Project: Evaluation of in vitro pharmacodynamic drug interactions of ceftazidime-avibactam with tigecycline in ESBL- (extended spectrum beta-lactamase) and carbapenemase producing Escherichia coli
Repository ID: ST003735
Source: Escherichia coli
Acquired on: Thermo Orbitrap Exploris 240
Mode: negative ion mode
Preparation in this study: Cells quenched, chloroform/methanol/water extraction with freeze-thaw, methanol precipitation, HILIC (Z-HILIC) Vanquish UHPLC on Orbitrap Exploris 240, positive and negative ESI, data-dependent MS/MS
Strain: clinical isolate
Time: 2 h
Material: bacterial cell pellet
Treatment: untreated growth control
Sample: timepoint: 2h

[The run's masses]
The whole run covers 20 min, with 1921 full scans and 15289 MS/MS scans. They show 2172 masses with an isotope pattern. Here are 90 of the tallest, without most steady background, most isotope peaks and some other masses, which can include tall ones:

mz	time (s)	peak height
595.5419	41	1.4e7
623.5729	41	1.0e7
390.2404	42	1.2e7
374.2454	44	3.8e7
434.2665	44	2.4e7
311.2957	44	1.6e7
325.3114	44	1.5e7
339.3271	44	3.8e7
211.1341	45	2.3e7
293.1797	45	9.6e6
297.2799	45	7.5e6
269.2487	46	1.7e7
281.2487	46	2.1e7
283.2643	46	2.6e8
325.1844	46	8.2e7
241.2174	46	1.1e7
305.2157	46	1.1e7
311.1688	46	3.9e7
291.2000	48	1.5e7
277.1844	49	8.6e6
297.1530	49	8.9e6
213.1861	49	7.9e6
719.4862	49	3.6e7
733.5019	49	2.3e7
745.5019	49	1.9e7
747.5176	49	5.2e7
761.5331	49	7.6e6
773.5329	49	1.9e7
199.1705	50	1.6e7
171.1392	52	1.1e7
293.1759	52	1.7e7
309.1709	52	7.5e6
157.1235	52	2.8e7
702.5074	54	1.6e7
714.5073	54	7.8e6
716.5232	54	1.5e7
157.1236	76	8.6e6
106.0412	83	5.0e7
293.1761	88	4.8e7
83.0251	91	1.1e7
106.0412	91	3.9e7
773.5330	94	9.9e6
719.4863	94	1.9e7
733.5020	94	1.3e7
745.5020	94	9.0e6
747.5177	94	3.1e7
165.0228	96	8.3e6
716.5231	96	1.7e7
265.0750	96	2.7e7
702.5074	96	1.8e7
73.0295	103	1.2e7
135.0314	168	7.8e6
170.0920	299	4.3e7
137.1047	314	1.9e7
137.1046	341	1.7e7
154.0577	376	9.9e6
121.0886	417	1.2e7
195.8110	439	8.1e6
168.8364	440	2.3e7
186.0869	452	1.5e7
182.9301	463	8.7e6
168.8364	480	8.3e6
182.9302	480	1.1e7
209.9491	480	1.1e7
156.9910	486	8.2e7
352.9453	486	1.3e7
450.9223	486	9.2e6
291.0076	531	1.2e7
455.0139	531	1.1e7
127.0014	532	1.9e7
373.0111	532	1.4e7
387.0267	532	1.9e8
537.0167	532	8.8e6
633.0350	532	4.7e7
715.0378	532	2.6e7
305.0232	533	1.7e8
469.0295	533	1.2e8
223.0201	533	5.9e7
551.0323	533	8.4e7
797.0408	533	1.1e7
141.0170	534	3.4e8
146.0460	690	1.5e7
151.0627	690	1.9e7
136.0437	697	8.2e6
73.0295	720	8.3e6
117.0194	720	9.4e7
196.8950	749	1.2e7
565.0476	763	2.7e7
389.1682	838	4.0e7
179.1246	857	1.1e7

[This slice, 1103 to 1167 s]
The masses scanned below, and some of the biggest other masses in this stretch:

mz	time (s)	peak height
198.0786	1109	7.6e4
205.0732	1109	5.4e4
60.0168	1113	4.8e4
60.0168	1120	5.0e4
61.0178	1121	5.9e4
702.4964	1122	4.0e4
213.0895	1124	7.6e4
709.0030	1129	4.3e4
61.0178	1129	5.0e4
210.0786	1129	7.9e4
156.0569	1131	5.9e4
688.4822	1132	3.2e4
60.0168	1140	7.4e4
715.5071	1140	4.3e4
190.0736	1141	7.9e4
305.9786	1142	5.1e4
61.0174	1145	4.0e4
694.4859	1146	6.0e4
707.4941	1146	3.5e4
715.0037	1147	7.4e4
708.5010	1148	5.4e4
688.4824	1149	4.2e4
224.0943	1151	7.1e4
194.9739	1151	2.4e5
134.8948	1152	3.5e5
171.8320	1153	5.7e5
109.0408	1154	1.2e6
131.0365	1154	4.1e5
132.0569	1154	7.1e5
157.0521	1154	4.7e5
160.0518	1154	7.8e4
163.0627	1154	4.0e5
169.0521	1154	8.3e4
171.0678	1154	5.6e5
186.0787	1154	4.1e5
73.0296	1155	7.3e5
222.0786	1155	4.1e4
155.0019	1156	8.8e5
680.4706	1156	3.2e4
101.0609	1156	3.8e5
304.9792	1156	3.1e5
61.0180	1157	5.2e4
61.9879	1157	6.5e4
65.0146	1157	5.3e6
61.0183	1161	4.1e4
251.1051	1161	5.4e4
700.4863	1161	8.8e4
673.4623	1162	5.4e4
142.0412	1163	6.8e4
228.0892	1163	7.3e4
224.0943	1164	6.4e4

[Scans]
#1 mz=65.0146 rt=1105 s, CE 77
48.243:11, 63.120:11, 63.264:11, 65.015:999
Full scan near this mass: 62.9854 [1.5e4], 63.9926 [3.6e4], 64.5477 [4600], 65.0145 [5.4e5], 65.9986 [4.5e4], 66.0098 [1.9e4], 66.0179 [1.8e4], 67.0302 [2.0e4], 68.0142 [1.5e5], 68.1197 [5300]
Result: Composition C3HN2-; not identified further. A better scan would help confirm this.

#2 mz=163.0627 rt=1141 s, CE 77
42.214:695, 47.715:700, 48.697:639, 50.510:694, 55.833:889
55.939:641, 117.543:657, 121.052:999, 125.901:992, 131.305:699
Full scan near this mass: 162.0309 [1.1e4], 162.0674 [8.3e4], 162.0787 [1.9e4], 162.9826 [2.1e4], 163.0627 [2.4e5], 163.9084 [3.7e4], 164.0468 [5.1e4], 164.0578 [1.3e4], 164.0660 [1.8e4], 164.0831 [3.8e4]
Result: Ion formula probably C7H7N4O-. Some main peaks are unassigned, so the spectrum may be mixed.

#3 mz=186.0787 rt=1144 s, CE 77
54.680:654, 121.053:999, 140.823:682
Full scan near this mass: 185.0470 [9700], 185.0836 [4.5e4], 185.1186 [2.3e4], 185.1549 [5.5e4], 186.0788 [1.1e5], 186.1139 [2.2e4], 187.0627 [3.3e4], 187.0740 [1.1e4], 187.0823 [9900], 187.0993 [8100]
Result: Composition C9H8N5-; not identified further. A better scan would help confirm this. Some main peaks are unassigned, so the spectrum may be mixed.

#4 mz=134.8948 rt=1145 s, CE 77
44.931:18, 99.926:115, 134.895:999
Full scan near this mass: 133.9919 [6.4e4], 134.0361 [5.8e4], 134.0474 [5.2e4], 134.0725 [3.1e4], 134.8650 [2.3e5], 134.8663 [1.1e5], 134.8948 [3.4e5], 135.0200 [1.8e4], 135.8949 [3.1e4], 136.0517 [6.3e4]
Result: Likely inorganic or metal-containing ion. A better scan would help confirm this. The spectrum may be mixed.

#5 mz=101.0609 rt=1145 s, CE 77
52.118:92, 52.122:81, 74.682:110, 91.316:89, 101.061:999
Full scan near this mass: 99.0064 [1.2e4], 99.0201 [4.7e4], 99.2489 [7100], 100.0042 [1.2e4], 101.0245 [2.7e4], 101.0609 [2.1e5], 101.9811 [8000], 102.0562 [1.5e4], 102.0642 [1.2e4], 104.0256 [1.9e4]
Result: Ion formula probably C5H9O2-. A better scan would help confirm this.

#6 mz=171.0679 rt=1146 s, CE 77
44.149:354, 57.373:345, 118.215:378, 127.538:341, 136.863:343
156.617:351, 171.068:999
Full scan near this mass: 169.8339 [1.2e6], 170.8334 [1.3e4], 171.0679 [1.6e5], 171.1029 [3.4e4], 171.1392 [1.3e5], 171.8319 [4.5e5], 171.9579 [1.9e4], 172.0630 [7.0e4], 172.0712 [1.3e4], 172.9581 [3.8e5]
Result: Composition C9H7N4-; not identified further. A better scan would help confirm this. The spectrum may be mixed.

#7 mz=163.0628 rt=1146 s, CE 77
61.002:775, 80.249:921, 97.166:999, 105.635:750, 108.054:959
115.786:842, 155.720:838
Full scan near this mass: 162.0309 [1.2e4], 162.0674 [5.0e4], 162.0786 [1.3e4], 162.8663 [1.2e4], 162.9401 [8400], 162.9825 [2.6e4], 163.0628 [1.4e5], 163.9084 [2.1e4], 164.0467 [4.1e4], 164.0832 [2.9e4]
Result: Ion formula probably C7H7N4O-. A better scan would help confirm this. Some main peaks are unassigned, so the spectrum may be mixed.

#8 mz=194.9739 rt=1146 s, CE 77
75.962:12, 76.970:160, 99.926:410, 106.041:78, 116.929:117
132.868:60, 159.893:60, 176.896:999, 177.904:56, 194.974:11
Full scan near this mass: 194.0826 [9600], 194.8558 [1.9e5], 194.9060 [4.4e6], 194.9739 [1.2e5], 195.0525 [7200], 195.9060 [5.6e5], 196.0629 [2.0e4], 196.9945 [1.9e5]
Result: Likely inorganic or metal-containing ion. The spectrum may be mixed.

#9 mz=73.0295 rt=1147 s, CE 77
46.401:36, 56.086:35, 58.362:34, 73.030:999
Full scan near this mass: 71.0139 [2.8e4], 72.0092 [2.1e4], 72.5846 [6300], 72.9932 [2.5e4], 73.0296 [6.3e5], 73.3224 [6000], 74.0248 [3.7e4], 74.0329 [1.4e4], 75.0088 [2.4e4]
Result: Ion formula probably C3H5O2-. A better scan would help confirm this.

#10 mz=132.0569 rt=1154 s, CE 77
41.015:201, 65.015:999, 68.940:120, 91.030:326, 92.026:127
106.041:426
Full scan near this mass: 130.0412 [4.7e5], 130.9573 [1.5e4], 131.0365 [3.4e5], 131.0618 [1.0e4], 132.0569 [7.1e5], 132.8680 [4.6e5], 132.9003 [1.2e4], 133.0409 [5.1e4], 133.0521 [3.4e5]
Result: Composition C7H6N3-; not identified further.
Peak assignments:
- 65.015 C3HN2- loss of C4H5N
- 91.030 C5H3N2- loss of C2H3N
- 92.026 C4H2N3- loss of C3H4
- 106.041 C5H4N3- loss of C2H2

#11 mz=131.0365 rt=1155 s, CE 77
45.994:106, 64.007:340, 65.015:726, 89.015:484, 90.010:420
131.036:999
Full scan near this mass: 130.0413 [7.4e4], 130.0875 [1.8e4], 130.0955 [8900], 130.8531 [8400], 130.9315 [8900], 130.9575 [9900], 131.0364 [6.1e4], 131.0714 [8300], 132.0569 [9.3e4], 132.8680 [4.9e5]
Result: Composition C6H3N4-; not identified further. Likely class: Organonitrogen compounds.
Peak assignments:
- 64.007 C3N2-•
- 65.015 C3HN2- loss of C3H2N2
- 90.010 C4N3- loss of C2H3N
- 131.036 C6H3N4- precursor

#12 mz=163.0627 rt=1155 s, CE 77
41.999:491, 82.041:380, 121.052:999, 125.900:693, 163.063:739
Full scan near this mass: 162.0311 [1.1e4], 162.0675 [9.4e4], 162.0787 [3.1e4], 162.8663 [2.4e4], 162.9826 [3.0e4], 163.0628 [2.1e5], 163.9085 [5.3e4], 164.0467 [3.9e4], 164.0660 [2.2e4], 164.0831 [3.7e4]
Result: Composition C7H7N4O-; not identified further.
Peak assignments:
- 41.999 CNO- loss of C6H7N3
- 82.041 C3H4N3- loss of C4H3NO
- 121.052 C5H5N4- loss of C2H2O
- 163.063 C7H7N4O- precursor

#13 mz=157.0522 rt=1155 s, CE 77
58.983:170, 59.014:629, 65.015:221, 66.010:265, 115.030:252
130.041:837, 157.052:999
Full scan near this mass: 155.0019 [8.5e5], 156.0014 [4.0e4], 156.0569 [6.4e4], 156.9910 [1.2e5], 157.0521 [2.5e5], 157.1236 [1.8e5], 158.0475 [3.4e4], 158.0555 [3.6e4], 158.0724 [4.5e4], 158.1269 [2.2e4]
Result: C8H5N4-; most likely C8H6N4 as [M-H]-. No structure assigned.
Possible structures for C8H6N4 [M-H]- (probability):
- [3-(cyanoamino)phenyl]cyanamide, N#CNc1cccc(NC#N)c1, p=0.06
- [2-(cyanoamino)phenyl]cyanamide, N#CNc1ccccc1NC#N, p=0.06
- quinoxaline-2,3-diimine, N=C1N=c2ccccc2=NC1=N, p=0.05
- [4-(cyanoamino)phenyl]cyanamide, N#CNc1ccc(NC#N)cc1, p=0.04
- none of these, p=0.79
Peak assignments:
- 65.015 C3HN2- loss of C5H4N2
- 130.041 C7H4N3- loss of HCN
- 157.052 C8H5N4- precursor

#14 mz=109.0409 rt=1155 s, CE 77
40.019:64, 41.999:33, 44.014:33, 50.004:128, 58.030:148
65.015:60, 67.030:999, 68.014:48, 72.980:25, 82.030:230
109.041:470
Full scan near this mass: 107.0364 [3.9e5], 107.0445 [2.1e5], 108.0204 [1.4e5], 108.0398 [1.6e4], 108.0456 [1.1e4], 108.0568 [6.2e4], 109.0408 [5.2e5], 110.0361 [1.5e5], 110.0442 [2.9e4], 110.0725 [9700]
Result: C5H5N2O-; most likely C5H6N2O as [M-H]-. No structure assigned.
Possible structures for C5H6N2O [M-H]- (probability):
- N-[(Z)-2-cyanoethenyl]acetamide, CC(=O)NC=CC#N, p=0.30
- N-(1-cyanoethenyl)acetamide, C=C(C#N)NC(C)=O, p=0.08
- none of these, p=0.62
Peak assignments:
- 40.019 C2H2N- loss of C3H3NO
- 50.004 C3N- loss of C2H5NO
- 65.015 C3HN2- loss of C2H4O
- 67.030 C3H3N2- loss of C2H2O
- 68.014 C3H2NO- loss of C2H3N
- 82.030 C4H4NO- loss of HCN
- 109.041 C5H5N2O- precursor

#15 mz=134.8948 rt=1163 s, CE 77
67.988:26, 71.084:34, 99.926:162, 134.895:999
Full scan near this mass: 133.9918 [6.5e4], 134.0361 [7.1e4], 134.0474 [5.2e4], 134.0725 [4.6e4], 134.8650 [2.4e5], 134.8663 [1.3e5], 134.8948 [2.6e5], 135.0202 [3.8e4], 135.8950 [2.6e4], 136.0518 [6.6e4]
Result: Likely inorganic or metal-containing ion. A better scan would help confirm this. The spectrum may be mixed.

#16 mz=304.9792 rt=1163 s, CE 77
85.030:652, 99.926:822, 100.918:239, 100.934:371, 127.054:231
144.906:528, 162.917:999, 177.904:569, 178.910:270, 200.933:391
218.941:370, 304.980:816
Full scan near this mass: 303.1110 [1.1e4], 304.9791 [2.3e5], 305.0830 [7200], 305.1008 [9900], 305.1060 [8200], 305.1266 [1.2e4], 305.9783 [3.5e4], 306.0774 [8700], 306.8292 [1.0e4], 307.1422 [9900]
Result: Likely inorganic or metal-containing ion.

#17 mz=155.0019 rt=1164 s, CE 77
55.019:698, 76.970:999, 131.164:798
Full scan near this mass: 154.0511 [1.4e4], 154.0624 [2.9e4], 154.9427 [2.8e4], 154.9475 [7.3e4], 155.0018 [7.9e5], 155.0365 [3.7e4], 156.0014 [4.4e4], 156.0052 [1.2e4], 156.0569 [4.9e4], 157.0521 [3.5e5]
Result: Ion formula probably C3H7O5S-.
Possible structures for C3H8O5S [M-H]- (probability):
- methyl 2,2-dihydroxyethanesulfonate, COS(=O)(=O)CC(O)O, p=0.08
- 2-hydroxypropan-2-yl hydrogen sulfate, CC(C)(O)OS(=O)(=O)O, p=0.03
- none of these, p=0.89
Peak assignments:
- 55.019 C3H3O-
- 76.970 CHO2S- loss of C2H6O3

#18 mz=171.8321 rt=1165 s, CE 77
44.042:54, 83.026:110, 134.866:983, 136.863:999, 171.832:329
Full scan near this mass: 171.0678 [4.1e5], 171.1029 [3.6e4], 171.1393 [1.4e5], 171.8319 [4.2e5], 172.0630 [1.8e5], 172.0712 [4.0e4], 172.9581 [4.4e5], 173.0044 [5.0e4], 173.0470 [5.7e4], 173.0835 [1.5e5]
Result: Likely inorganic or metal-containing ion. A better scan would help confirm this.

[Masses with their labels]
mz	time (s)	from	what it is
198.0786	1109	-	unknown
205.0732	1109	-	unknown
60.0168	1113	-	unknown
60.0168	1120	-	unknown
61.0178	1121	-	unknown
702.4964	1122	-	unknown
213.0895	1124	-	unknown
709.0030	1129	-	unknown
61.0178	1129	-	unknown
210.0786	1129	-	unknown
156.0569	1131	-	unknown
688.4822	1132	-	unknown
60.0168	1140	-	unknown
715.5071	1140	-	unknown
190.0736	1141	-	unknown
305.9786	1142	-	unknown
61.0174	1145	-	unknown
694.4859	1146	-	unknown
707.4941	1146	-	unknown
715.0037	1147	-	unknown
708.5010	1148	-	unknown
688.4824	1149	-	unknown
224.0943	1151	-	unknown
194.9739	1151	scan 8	probably an inorganic or metal-containing ion
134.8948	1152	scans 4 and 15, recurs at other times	probably an inorganic or metal-containing ion (perhaps background, or a peak's tail)
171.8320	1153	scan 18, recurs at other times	probably an inorganic or metal-containing ion (perhaps background, or a peak's tail)
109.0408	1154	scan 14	probably C5H6N2O [M-H]-
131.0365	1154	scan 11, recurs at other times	C6H3N4- (perhaps background, or a peak's tail)
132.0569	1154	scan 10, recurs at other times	C7H6N3- (perhaps background, or a peak's tail)
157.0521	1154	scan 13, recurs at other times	probably C8H6N4 [M-H]- (perhaps background, or a peak's tail)
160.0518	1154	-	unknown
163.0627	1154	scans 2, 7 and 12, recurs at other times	tentatively C7H7N4O- (the spectrum may be mixed) (perhaps background, or a peak's tail)
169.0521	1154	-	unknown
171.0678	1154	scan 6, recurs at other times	probably C9H7N4- (the spectrum may be mixed) (perhaps background, or a peak's tail)
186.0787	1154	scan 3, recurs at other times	probably C9H8N5- (the spectrum may be mixed) (perhaps background, or a peak's tail)
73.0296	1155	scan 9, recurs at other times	tentatively C3H5O2- (perhaps background, or a peak's tail)
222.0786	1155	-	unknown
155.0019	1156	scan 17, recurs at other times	tentatively C3H7O5S- (perhaps background, or a peak's tail)
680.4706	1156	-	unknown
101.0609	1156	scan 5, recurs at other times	tentatively C5H9O2- (perhaps background, or a peak's tail)
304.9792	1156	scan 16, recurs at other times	probably an inorganic or metal-containing ion (perhaps background, or a peak's tail)
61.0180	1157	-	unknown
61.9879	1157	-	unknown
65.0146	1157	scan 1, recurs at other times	probably C3HN2- (perhaps background, or a peak's tail)
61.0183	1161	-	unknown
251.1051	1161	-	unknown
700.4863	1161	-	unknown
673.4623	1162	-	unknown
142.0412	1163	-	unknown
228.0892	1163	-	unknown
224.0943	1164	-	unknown